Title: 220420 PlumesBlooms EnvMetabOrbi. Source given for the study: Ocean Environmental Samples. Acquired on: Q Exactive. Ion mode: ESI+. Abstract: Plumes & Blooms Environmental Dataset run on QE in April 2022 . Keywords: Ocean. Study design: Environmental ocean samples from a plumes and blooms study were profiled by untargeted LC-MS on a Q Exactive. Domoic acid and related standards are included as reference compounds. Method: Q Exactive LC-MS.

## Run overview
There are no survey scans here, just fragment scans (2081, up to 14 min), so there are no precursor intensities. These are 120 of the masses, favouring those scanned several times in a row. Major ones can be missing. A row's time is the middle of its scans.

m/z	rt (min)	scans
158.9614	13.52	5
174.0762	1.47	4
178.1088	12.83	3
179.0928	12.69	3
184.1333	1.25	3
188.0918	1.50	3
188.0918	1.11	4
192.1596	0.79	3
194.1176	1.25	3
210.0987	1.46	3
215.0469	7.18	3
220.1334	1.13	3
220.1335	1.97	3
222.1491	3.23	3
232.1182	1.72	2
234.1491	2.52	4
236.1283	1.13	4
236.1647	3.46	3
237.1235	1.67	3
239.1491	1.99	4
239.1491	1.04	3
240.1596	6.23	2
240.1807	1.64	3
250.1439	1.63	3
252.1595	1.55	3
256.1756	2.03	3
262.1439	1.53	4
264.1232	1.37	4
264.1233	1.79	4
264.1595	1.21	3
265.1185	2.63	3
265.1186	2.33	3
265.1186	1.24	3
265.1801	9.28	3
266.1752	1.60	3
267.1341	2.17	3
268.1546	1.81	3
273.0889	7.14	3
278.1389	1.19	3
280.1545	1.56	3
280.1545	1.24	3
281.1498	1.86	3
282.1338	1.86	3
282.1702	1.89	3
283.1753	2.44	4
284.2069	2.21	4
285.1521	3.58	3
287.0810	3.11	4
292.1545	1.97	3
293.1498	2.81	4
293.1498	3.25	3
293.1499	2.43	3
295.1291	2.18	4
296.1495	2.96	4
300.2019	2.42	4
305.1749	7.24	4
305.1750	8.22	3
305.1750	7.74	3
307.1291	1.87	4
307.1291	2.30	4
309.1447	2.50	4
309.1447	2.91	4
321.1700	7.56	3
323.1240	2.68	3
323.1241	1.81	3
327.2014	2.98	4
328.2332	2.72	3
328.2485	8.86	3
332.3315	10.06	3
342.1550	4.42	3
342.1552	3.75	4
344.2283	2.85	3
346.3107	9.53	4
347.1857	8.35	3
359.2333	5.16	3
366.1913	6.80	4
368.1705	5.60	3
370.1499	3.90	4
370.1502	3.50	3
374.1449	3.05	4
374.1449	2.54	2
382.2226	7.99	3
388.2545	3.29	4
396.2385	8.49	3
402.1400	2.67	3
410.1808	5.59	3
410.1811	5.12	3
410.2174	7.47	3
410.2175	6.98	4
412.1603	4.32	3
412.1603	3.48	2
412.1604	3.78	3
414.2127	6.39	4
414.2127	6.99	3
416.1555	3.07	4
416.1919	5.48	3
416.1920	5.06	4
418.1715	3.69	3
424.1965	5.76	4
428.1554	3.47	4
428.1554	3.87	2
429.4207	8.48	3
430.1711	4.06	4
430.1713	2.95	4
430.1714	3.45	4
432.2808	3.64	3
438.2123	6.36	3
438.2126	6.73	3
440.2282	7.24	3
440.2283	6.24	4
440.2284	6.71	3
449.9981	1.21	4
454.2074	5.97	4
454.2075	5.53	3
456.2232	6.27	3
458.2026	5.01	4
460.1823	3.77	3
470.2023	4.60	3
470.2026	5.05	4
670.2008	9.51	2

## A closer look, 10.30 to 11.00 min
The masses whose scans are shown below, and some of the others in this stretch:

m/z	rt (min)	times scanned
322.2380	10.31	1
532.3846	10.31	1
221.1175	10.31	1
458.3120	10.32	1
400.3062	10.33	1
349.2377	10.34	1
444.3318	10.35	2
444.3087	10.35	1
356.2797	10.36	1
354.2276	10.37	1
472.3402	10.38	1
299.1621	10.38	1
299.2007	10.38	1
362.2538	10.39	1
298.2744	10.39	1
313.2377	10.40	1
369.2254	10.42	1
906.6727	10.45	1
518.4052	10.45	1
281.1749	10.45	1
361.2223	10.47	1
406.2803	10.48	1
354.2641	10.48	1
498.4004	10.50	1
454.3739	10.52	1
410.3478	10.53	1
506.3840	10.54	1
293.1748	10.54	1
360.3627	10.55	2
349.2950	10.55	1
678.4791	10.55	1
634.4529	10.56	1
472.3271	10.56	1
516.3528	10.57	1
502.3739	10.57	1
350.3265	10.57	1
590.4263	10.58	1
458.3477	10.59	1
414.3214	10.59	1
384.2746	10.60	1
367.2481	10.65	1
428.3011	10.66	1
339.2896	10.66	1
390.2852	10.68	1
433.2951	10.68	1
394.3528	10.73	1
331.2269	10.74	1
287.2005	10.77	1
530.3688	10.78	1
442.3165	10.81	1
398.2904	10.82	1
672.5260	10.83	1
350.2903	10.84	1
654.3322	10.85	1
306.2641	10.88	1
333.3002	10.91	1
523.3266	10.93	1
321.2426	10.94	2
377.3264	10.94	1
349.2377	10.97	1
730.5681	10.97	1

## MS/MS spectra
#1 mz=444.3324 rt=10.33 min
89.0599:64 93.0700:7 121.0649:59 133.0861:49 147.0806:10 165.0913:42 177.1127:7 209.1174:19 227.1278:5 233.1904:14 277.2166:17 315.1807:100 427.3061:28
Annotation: [M+NH4]+ of C24H42O6, probably CC(C)(C)CC(C)(C)c1ccc(OCCOCCOCCOCCOCCO)cc1. Confidence 0.76. Class: Benzene and substituted derivatives.
Possible structures for C24H42O6 [M+NH4]+ (probability):
  CC(C)(C)CC(C)(C)c1ccc(OCCOCCOCCOCCOCCO)cc1 76%
  none of these 24%
Fragment ions:
  427.3061 C24H43O6+
  315.1807 C16H27O6+
  233.1904 C16H25O+
  227.1278 C12H19O4+
  209.1174 C12H17O3+
  165.0913 C10H13O2+
  147.0806 C10H11O+
  121.0649 C8H9O+
  93.0700 C7H9+

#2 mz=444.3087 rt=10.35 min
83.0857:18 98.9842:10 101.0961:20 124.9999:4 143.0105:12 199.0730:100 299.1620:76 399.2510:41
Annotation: Ion C20H47NO7P+, likely [M+NH4]+ of C20H43O7P; structure open. Confidence 0.85.
Possible structures for C20H43O7P [M+NH4]+ (probability):
  CCCCCCOCCOP(=O)(OCCOCCCC)OCCOCCCC (in silico) 10%
  none of these 90%
Fragment ions:
  399.2510 C18H40O7P+
  299.1620 C12H28O6P+
  199.0730 C6H16O5P+
  143.0105 C2H8O5P+
  124.9999 C2H6O4P+
  101.0961 C6H13O+
  98.9842 H4O4P+
  83.0857 C6H11+

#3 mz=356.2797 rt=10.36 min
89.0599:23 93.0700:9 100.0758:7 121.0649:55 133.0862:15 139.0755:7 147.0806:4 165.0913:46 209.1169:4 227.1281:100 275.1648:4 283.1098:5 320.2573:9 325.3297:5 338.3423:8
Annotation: Ion C20H38NO4+, likely [M+NH4]+ of C20H34O4; structure open. Confidence 0.95. Class: Benzene and substituted derivatives.
Possible structures for C20H34O4 [M+NH4]+ (probability):
  CC(C)(C)CC(C)(C)c1ccc(OCCOCCOCCO)cc1 49%
  none of these 51%
Fragment ions:
  227.1281 C12H19O4+
  165.0913 C10H13O2+
  147.0806 C10H11O+
  139.0755 C8H11O2+
  121.0649 C8H9O+
  93.0700 C7H9+

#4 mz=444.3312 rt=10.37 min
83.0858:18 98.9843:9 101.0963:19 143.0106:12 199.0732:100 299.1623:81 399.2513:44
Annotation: Ion C24H46NO6+, likely [M+NH4]+ of C24H42O6; structure open. Some main peaks are unassigned, so the spectrum may be mixed.

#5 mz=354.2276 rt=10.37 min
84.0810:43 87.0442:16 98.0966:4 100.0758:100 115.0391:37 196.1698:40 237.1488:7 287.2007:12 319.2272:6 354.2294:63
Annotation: Tentative composition C19H32NO5+. Confidence 0.80.
Fragment ions:
  354.2294 C19H32NO5+ (precursor)
  237.1488 C14H21O3+
  196.1698 C12H22NO+
  115.0391 C5H7O3+
  100.0758 C5H10NO+
  98.0966 C6H12N+
  87.0442 C4H7O2+
  84.0810 C5H10N+

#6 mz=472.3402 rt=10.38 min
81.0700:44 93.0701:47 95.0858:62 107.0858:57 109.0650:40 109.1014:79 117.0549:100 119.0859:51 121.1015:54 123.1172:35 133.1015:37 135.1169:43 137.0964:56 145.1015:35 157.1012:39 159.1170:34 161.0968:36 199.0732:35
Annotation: Fragments with one fitting formula: 159.1170 C12H15+, 157.1012 C12H13+, 145.1015 C11H13+, 137.0964 C9H13O+, 135.1169 C10H15+, 133.1015 C10H13+, 123.1172 C9H15+, 121.1015 C9H13+, 119.0859 C9H11+, 117.0549 C5H9O3+, 109.1014 C8H13+, 109.0650 C7H9O+, 107.0858 C8H11+, 95.0858 C7H11+, 93.0701 C7H9+, 81.0700 C6H9+.

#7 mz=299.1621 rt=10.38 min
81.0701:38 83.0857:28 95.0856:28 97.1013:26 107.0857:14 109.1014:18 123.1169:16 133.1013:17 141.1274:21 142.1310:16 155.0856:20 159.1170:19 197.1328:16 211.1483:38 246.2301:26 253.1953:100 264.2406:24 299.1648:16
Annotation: Tentative composition C19H23O3+. Confidence 0.64.
Fragment ions:
  299.1648 C19H23O3+ (precursor)
  211.1483 C16H19+
  197.1328 C15H17+
  159.1170 C12H15+
  155.0856 C12H11+
  141.1274 C9H17O+
  133.1013 C10H13+
  123.1169 C9H15+
  109.1014 C8H13+
  107.0857 C8H11+
  97.1013 C7H13+
  95.0856 C7H11+
  83.0857 C6H11+
  81.0701 C6H9+

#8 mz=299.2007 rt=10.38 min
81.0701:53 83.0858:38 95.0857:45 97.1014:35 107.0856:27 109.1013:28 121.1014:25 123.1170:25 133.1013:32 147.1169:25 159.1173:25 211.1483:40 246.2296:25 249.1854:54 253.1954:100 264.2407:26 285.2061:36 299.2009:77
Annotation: Ion formula C20H27O2+; adduct and structure open. Confidence 0.99.
Fragment ions:
  299.2009 C20H27O2+ (precursor)
  253.1954 C19H25+
  249.1854 C16H25O2+
  211.1483 C16H19+
  159.1173 C12H15+
  147.1169 C11H15+
  133.1013 C10H13+
  123.1170 C9H15+
  121.1014 C9H13+
  109.1013 C8H13+
  107.0856 C8H11+
  97.1014 C7H13+
  95.0857 C7H11+
  83.0858 C6H11+
  81.0701 C6H9+

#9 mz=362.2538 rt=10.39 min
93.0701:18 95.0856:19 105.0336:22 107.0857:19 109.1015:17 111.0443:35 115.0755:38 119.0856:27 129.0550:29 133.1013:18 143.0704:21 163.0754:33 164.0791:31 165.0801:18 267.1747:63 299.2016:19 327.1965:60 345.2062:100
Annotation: Ion C18H36NO6+, likely [M+NH4]+ of C18H32O6; structure open. Confidence 0.89.
Fragment ions:
  163.0754 C10H11O2+
  143.0704 C7H11O3+
  133.1013 C10H13+
  129.0550 C6H9O3+
  119.0856 C9H11+
  115.0755 C6H11O2+
  111.0443 C6H7O2+
  109.1015 C8H13+
  107.0857 C8H11+
  105.0336 C7H5O+
  95.0856 C7H11+
  93.0701 C7H9+

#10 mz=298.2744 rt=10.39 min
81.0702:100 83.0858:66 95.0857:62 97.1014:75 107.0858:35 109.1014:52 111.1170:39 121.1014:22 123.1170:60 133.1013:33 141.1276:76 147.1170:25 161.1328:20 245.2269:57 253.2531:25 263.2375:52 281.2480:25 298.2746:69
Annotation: Ion formula C18H36NO2+; adduct and structure open. Confidence 1.00. Class: Fatty Acyls.
Fragment ions:
  298.2746 C18H36NO2+ (precursor)
  281.2480 C18H33O2+
  263.2375 C18H31O+
  253.2531 C17H33O+
  245.2269 C18H29+
  161.1328 C12H17+
  147.1170 C11H15+
  141.1276 C9H17O+
  133.1013 C10H13+
  123.1170 C9H15+
  121.1014 C9H13+
  111.1170 C8H15+
  109.1014 C8H13+
  107.0858 C8H11+
  97.1014 C7H13+
  95.0857 C7H11+
  83.0858 C6H11+
  81.0702 C6H9+

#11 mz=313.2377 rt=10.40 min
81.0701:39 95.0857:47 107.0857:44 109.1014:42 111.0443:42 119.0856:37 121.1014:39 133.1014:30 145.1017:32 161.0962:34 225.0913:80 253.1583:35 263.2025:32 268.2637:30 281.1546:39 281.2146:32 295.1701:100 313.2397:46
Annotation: Tentative composition C18H33O4+. Confidence 0.72.
Fragment ions:
  313.2397 C18H33O4+ (precursor)
  161.0962 C11H13O+
  145.1017 C11H13+
  133.1014 C10H13+
  121.1014 C9H13+
  119.0856 C9H11+
  111.0443 C6H7O2+
  109.1014 C8H13+
  107.0857 C8H11+
  95.0857 C7H11+
  81.0701 C6H9+

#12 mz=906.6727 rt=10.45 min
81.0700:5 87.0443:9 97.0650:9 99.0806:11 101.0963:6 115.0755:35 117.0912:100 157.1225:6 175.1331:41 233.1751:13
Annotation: [M+NH4]+ of C45H92O16, probably CC(O)COC(C)COC(C)COC(C)COC(C)COC(C)COC(C)COC(C)COC(C)COC(C)COC(C)COC(C)COC(C)COC(C)COC(C)CO. Confidence 0.77. Class: Organooxygen compounds.
Possible structures for C45H92O16 [M+NH4]+ (probability):
  CC(O)COC(C)COC(C)COC(C)COC(C)COC(C)COC(C)COC(C)COC(C)COC(C)COC(C)COC(C)COC(C)COC(C)COC(C)CO 77%
  none of these 23%
Fragment ions:
  233.1751 C12H25O4+
  175.1331 C9H19O3+
  157.1225 C9H17O2+
  117.0912 C6H13O2+
  115.0755 C6H11O2+
  101.0963 C6H13O+
  99.0806 C6H11O+
  97.0650 C6H9O+
  87.0443 C4H7O2+
  81.0700 C6H9+

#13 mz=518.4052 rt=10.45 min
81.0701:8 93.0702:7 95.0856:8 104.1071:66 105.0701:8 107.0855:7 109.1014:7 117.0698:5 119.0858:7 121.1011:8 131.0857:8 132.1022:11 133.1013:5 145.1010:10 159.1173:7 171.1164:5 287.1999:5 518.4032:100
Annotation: [M+H]+ of C28H55NO7; a weak lead is LDGCC 18:0, CCCCCCCCCCCCCCCCCC(=O)OCC(O)COC(OCC[N+](C)(C)C)C(=O)[O-] or something close to it. Confidence 0.53.
Fragment ions:
  518.4032 C28H56NO7+ (precursor)
  171.1164 C13H15+
  159.1173 C12H15+
  145.1010 C11H13+
  133.1013 C10H13+
  132.1022 C6H14NO2+
  131.0857 C10H11+
  121.1011 C9H13+
  119.0858 C9H11+
  117.0698 C9H9+
  109.1014 C8H13+
  107.0855 C8H11+
  105.0701 C8H9+
  104.1071 C5H14NO+
  95.0856 C7H11+
  93.0702 C7H9+
  81.0701 C6H9+

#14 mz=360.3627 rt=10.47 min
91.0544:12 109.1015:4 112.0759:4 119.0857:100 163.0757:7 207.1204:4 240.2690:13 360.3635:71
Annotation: [M]+ of C25H46N; a weak lead is (4-ethylphenyl)methyl-dimethyl-tetradecylazanium, CCCCCCCCCCCCCC[N+](C)(C)Cc1ccc(CC)cc1 or something close to it. Confidence 0.58. Class: Benzene and substituted derivatives.
Fragment ions:
  360.3635 C25H46N+ (precursor)
  240.2690 C16H34N+
  119.0857 C9H11+
  109.1015 C8H13+
  91.0544 C7H7+

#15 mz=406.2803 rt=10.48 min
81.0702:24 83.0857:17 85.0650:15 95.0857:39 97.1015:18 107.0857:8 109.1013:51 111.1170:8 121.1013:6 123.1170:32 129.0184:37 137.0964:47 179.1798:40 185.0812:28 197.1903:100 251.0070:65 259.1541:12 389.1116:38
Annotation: Ion C20H40NO7+, likely [M+NH4]+ of C20H36O7; structure open. Confidence 0.83.
Fragment ions:
  259.1541 C13H23O5+
  197.1903 C13H25O+
  185.0812 C9H13O4+
  179.1798 C13H23+
  137.0964 C9H13O+
  129.0184 C5H5O4+
  123.1170 C9H15+
  121.1013 C9H13+
  111.1170 C8H15+
  109.1013 C8H13+
  107.0857 C8H11+
  97.1015 C7H13+
  95.0857 C7H11+
  85.0650 C5H9O+
  83.0857 C6H11+
  81.0702 C6H9+

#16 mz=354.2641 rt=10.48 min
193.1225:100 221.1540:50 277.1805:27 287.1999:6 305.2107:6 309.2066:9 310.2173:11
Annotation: Ion C20H36NO4+, likely [M+NH4]+ of C20H32O4; structure open. Confidence 0.96.
Fragment ions:
  309.2066 C18H29O4+
  305.2107 C19H29O3+
  277.1805 C17H25O3+
  221.1540 C14H21O2+
  193.1225 C12H17O2+

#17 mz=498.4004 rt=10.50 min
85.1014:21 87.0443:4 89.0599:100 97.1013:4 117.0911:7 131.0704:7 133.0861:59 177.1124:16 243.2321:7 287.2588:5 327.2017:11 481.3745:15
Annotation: [M+NH4]+ of C25H52O8; a weak lead is CCCCCCCCCCCOCCOCCOCCOCCOCCOCCOCCO or something close to it. Confidence 0.55. Class: Organooxygen compounds.
Fragment ions:
  481.3745 C25H53O8+
  327.2017 C14H31O8+
  243.2321 C15H31O2+
  177.1124 C8H17O4+
  133.0861 C6H13O3+
  131.0704 C6H11O3+
  117.0911 C6H13O2+
  97.1013 C7H13+
  89.0599 C4H9O2+
  87.0443 C4H7O2+
  85.1014 C6H13+

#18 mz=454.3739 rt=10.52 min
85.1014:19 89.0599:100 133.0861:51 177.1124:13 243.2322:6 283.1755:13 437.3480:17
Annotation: [M+NH4]+ of C23H48O7; a weak lead is CCCCCCCCCCCOCCOCCOCCOCCOCCOCCO or something close to it. Confidence 0.66. Class: Organooxygen compounds.
Fragment ions:
  437.3480 C23H49O7+
  283.1755 C12H27O7+
  243.2322 C15H31O2+
  177.1124 C8H17O4+
  133.0861 C6H13O3+
  89.0599 C4H9O2+
  85.1014 C6H13+

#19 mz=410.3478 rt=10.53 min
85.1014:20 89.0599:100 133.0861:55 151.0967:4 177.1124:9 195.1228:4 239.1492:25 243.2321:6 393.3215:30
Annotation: [M+NH4]+ of C21H44O6; a weak lead is 2-[2-[2-[2-(2-undecoxyethoxy)ethoxy]ethoxy]ethoxy]ethanol, CCCCCCCCCCCOCCOCCOCCOCCOCCO or something close to it. Confidence 0.66. Class: Organooxygen compounds.
Fragment ions:
  393.3215 C21H45O6+
  239.1492 C10H23O6+
  195.1228 C8H19O5+
  151.0967 C6H15O4+
  85.1014 C6H13+

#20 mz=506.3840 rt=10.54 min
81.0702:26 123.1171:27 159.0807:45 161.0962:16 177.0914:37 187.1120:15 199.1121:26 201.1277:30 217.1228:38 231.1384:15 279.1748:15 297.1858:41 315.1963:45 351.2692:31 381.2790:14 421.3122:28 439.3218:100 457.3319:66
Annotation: Ion C30H52NO5+, likely [M+NH4]+ of C30H48O5; structure open. Confidence 0.95.
Fragment ions:
  457.3319 C29H45O4+
  439.3218 C29H43O3+
  231.1384 C15H19O2+
  217.1228 C14H17O2+
  201.1277 C14H17O+
  199.1121 C14H15O+
  187.1120 C13H15O+
  177.0914 C11H13O2+
  161.0962 C11H13O+
  159.0807 C11H11O+
  123.1171 C9H15+
  81.0702 C6H9+

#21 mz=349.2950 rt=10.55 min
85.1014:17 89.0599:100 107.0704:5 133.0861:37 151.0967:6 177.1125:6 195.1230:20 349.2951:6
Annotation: Ion C19H41O5+, likely [M+H]+ of C19H40O5; structure open. Confidence 0.99. Class: Organooxygen compounds.
Possible structures for C19H40O5 [M+H]+ (probability):
  2-[2-[2-(2-undecoxyethoxy)ethoxy]ethoxy]ethanol, CCCCCCCCCCCOCCOCCOCCOCCO 43%
  2-[2-[2-[2-(3-methyldecoxy)ethoxy]ethoxy]ethoxy]ethanol, CCCCCCCC(C)CCOCCOCCOCCOCCO 6%
  2-[2-[2-[2-(2-methyldecoxy)ethoxy]ethoxy]ethoxy]ethanol, CCCCCCCCC(C)COCCOCCOCCOCCO 5%
  2-[2-[2-[2-(9-methyldecoxy)ethoxy]ethoxy]ethoxy]ethanol, CC(C)CCCCCCCCOCCOCCOCCOCCO 4%
  2-[2-[2-[2-(4-methyldecoxy)ethoxy]ethoxy]ethoxy]ethanol, CCCCCCC(C)CCCOCCOCCOCCOCCO 3%
  none of these 39%
Fragment ions:
  349.2951 C19H41O5+ (precursor)
  195.1230 C8H19O5+
  151.0967 C6H15O4+
  107.0704 C4H11O3+
  85.1014 C6H13+

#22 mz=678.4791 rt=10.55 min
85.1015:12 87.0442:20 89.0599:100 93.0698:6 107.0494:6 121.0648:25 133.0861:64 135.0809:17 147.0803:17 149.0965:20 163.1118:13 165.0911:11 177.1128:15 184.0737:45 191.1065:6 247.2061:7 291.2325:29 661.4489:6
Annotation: Fragments with one fitting formula: 163.1118 C11H15O+, 149.0965 C10H13O+, 147.0803 C10H11O+, 135.0809 C9H11O+, 133.0861 C6H13O3+, 121.0648 C8H9O+, 107.0494 C7H7O+, 93.0698 C7H9+, 89.0599 C4H9O2+, 87.0442 C4H7O2+, 85.1015 C6H13+. Commonly read as 133.0861 (polyethylene glycol unit), 89.0599 (polyethylene glycol unit), though other structures fit.

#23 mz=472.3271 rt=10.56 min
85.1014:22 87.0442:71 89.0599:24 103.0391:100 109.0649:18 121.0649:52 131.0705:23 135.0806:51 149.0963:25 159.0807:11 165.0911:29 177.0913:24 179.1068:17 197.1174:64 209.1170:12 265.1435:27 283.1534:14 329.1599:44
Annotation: [M+NH4]+ of C25H42O7; a weak lead is CCCCCCCCCc1ccc(OCCOCCOCCOCCOCC(=O)O)cc1 or something close to it. Confidence 0.52.
Possible structures for C25H42O7 [M+NH4]+ (probability):
  CCCCCCCCCc1ccc(OCCOCCOCCOCCOCC(=O)O)cc1 21%
  CCC(C)CCC(CC)c1ccc(OCCOCCOCCOCCOCC(=O)O)cc1 9%
  CCCCCCC(C)(C)c1ccc(OCCOCCOCCOCCOCC(=O)O)cc1 (in silico) 5%
  none of these 65%
Fragment ions:
  329.1599 C16H25O7+
  283.1534 C15H23O5+
  209.1170 C12H17O3+
  197.1174 C11H17O3+
  179.1068 C11H15O2+
  177.0913 C11H13O2+
  165.0911 C10H13O2+
  159.0807 C11H11O+
  149.0963 C10H13O+
  135.0806 C9H11O+
  131.0705 C6H11O3+
  121.0649 C8H9O+
  109.0649 C7H9O+
  103.0391 C4H7O3+
  87.0442 C4H7O2+
  85.1014 C6H13+

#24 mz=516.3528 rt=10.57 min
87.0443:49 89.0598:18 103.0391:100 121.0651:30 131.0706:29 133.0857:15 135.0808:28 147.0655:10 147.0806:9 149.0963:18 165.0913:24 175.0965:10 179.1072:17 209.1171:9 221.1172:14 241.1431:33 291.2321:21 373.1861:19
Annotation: [M+NH4]+ of C27H46O8; a weak lead is CCCCCCCCCc1ccc(OCCOCCOCCOCCOCCOCC(=O)O)cc1 or something close to it. Confidence 0.52.
Possible structures for C27H46O8 [M+NH4]+ (probability):
  CCCCCCCCCc1ccc(OCCOCCOCCOCCOCCOCC(=O)O)cc1 42%
  CCC(C)CCC(CC)c1ccc(OCCOCCOCCOCCOCCOCC(=O)O)cc1 8%
  none of these 50%
Fragment ions:
  373.1861 C18H29O8+
  291.2321 C19H31O2+
  241.1431 C13H21O4+
  221.1172 C13H17O3+
  209.1171 C12H17O3+
  179.1072 C11H15O2+
  175.0965 C8H15O4+
  165.0913 C10H13O2+
  149.0963 C10H13O+
  147.0806 C10H11O+
  147.0655 C6H11O4+
  135.0808 C9H11O+
  131.0706 C6H11O3+
  121.0651 C8H9O+
  103.0391 C4H7O3+
  87.0443 C4H7O2+

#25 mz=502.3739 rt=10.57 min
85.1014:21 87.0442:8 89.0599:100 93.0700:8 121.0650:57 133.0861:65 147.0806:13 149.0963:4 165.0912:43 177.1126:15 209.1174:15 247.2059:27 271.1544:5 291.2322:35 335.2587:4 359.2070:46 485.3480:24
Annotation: Ion C27H52NO7+, likely [M+NH4]+ of C27H48O7; structure open. Confidence 1.00. Class: Benzene and substituted derivatives.
Possible structures for C27H48O7 [M+NH4]+ (probability):
  CCCCCCC(C)(C)c1ccc(OCCOCCOCCOCCOCCOCCO)cc1 21%
  CCCCCCCCCc1ccc(OCCOCCOCCOCCOCCOCCO)cc1 14%
  none of these 65%
Fragment ions:
  485.3480 C27H49O7+
  359.2070 C18H31O7+
  271.1544 C14H23O5+
  247.2059 C17H27O+
  209.1174 C12H17O3+
  165.0912 C10H13O2+
  149.0963 C10H13O+
  147.0806 C10H11O+
  121.0650 C8H9O+
  93.0700 C7H9+
  87.0442 C4H7O2+
  85.1014 C6H13+

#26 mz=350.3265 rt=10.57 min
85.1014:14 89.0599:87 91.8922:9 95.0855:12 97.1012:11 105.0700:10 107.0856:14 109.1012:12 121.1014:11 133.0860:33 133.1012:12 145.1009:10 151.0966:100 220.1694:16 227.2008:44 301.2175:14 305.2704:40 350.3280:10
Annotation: [M+NH4]+ of C19H40O4; a weak lead is 2-[2-(2-tridecoxyethoxy)ethoxy]ethanol, CCCCCCCCCCCCCOCCOCCOCCO or something close to it. Confidence 0.51.
Fragment ions:
  350.3280 C19H44NO4+ (precursor)
  151.0966 C6H15O4+
  133.1012 C10H13+
  121.1014 C9H13+
  109.1012 C8H13+
  107.0856 C8H11+
  105.0700 C8H9+
  97.1012 C7H13+
  95.0855 C7H11+
  85.1014 C6H13+

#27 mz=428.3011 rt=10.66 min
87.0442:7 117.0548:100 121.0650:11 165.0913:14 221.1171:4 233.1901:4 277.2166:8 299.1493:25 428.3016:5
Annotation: Ion C23H42NO6+, likely [M+NH4]+ of C23H38O6; structure open. Confidence 0.99. Class: Benzene and substituted derivatives.
Possible structures for C23H38O6 [M+NH4]+ (probability):
  COC(=O)COCCOCCOCCOc1ccc(C(C)(C)CC(C)(C)C)cc1 (in silico) 20%
  CCCCCCCCc1ccc(OCCOCCOCCOCC(=O)OC)cc1 4%
  none of these 76%
Fragment ions:
  428.3016 C23H42NO6+ (precursor)
  299.1493 C15H23O6+
  277.2166 C18H29O2+
  233.1901 C16H25O+
  221.1171 C13H17O3+
  165.0913 C10H13O2+
  121.0650 C8H9O+
  117.0548 C5H9O3+
  87.0442 C4H7O2+

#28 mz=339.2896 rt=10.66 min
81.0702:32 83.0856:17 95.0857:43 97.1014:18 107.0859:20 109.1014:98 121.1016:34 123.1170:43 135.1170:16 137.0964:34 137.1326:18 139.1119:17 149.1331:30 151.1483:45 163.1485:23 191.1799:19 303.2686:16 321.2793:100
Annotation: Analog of FA 20:2; mass difference +30.0106, +CH2O. So [M+H]+ of C21H38O3. Treat the relationship as a lead only.
Fragment ions:
  321.2793 C21H37O2+
  303.2686 C21H35O+
  191.1799 C14H23+
  163.1485 C12H19+
  151.1483 C11H19+
  149.1331 C11H17+
  139.1119 C9H15O+
  137.1326 C10H17+
  137.0964 C9H13O+
  135.1170 C10H15+
  123.1170 C9H15+
  121.1016 C9H13+
  109.1014 C8H13+
  107.0859 C8H11+
  97.1014 C7H13+
  95.0857 C7H11+
  83.0856 C6H11+
  81.0702 C6H9+

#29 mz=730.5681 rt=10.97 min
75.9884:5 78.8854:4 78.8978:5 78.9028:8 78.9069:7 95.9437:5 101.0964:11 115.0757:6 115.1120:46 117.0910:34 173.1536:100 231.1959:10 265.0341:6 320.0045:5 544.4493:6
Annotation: Ion C37H80NO12+, likely [M+NH4]+ of C37H76O12; structure open. Confidence 0.89. Class: Organooxygen compounds.
Possible structures for C37H76O12 [M+NH4]+ (probability):
  CCCCOCC(C)OCC(C)OCC(C)OCC(C)OCC(C)OCC(C)OCC(C)OCC(C)OCC(C)OCC(C)OCC(C)O 38%
  CCCCOC(C)COC(C)COC(C)COC(C)COC(C)COC(C)COC(C)COC(C)COC(C)COC(C)COC(C)CO 13%
  CCCCOCCCOCCCOCCCOCCCOCCCOCCCOCCCOCCCOCCCOCCCOCCCO 3%
  none of these 46%
Fragment ions:
  231.1959 C13H27O3+
  173.1536 C10H21O2+
  117.0910 C6H13O2+
  115.1120 C7H15O+
  115.0757 C6H11O2+
  101.0964 C6H13O+

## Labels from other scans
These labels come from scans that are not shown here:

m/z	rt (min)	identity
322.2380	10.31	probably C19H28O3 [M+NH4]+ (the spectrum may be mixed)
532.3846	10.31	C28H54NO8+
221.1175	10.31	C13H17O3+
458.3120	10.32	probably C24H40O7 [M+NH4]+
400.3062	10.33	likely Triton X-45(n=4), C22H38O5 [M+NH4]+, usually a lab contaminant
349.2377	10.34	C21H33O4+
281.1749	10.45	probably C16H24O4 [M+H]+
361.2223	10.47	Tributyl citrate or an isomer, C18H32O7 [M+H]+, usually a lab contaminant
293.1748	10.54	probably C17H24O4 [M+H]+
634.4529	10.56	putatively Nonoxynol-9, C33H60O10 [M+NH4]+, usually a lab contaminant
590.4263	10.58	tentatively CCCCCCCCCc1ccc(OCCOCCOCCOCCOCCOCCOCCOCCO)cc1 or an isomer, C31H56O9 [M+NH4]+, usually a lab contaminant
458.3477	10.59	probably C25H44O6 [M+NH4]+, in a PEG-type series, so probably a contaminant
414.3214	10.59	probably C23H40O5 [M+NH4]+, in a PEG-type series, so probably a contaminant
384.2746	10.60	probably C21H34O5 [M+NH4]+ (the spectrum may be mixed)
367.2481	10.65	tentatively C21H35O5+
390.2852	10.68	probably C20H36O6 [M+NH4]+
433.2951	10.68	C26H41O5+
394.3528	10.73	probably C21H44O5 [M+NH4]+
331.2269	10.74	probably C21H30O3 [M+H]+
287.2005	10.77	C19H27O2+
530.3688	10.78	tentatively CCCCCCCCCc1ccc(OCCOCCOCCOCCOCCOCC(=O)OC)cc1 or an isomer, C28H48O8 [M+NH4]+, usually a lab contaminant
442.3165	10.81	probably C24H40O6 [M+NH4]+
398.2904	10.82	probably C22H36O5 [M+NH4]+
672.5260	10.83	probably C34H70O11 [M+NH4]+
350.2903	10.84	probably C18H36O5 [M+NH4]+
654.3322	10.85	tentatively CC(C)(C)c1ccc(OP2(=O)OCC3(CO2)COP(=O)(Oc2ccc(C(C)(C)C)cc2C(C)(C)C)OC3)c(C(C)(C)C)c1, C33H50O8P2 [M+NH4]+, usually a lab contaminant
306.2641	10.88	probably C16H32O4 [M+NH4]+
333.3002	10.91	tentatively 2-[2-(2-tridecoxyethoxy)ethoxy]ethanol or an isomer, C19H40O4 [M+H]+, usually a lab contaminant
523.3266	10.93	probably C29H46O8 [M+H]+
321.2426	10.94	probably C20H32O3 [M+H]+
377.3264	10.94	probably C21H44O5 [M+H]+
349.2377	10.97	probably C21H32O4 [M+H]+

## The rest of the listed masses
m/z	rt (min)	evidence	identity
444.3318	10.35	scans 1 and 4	likely CC(C)(C)CC(C)(C)c1ccc(OCCOCCOCCOCCOCCO)cc1, C24H42O6 [M+NH4]+, usually a lab contaminant
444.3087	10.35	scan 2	probably C20H43O7P [M+NH4]+
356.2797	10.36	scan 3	probably C20H34O4 [M+NH4]+
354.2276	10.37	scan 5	tentatively C19H32NO5+
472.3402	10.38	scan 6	unknown
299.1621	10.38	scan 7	tentatively C19H23O3+
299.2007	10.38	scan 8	C20H27O2+
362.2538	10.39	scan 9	probably C18H32O6 [M+NH4]+
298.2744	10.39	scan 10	C18H36NO2+
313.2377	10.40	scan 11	tentatively C18H33O4+
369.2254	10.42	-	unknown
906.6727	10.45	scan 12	likely CC(O)COC(C)COC(C)COC(C)COC(C)COC(C)COC(C)COC(C)COC(C)COC(C)COC(C)COC(C)COC(C)COC(C)COC(C)CO, C45H92O16 [M+NH4]+, usually a lab contaminant
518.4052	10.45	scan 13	tentatively LDGCC 18:0 or an isomer, C28H55NO7 [M+H]+
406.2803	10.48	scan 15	probably C20H36O7 [M+NH4]+
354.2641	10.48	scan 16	probably C20H32O4 [M+NH4]+
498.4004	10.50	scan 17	tentatively CCCCCCCCCCCOCCOCCOCCOCCOCCOCCOCCO or an isomer, C25H52O8 [M+NH4]+, usually a lab contaminant
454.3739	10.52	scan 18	tentatively CCCCCCCCCCCOCCOCCOCCOCCOCCOCCO or an isomer, C23H48O7 [M+NH4]+, usually a lab contaminant
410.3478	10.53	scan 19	tentatively 2-[2-[2-[2-(2-undecoxyethoxy)ethoxy]ethoxy]ethoxy]ethanol or an isomer, C21H44O6 [M+NH4]+, usually a lab contaminant
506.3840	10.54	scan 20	probably C30H48O5 [M+NH4]+
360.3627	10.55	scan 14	tentatively (4-ethylphenyl)methyl-dimethyl-tetradecylazanium or an isomer, C25H46N [M]+, usually a lab contaminant
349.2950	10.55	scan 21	probably C19H40O5 [M+H]+
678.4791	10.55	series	likely an ethoxylated polymer, in a series with steps of C2H4O
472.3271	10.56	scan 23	tentatively CCCCCCCCCc1ccc(OCCOCCOCCOCCOCC(=O)O)cc1 or an isomer, C25H42O7 [M+NH4]+, usually a lab contaminant
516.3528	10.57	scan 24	tentatively CCCCCCCCCc1ccc(OCCOCCOCCOCCOCCOCC(=O)O)cc1 or an isomer, C27H46O8 [M+NH4]+, usually a lab contaminant
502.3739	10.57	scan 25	probably C27H48O7 [M+NH4]+, in a PEG-type series, so probably a contaminant
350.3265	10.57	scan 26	tentatively 2-[2-(2-tridecoxyethoxy)ethoxy]ethanol or an isomer, C19H40O4 [M+NH4]+, usually a lab contaminant
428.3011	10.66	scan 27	probably C23H38O6 [M+NH4]+
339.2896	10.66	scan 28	probably C21H38O3 [M+H]+
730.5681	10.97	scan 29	probably C37H76O12 [M+NH4]+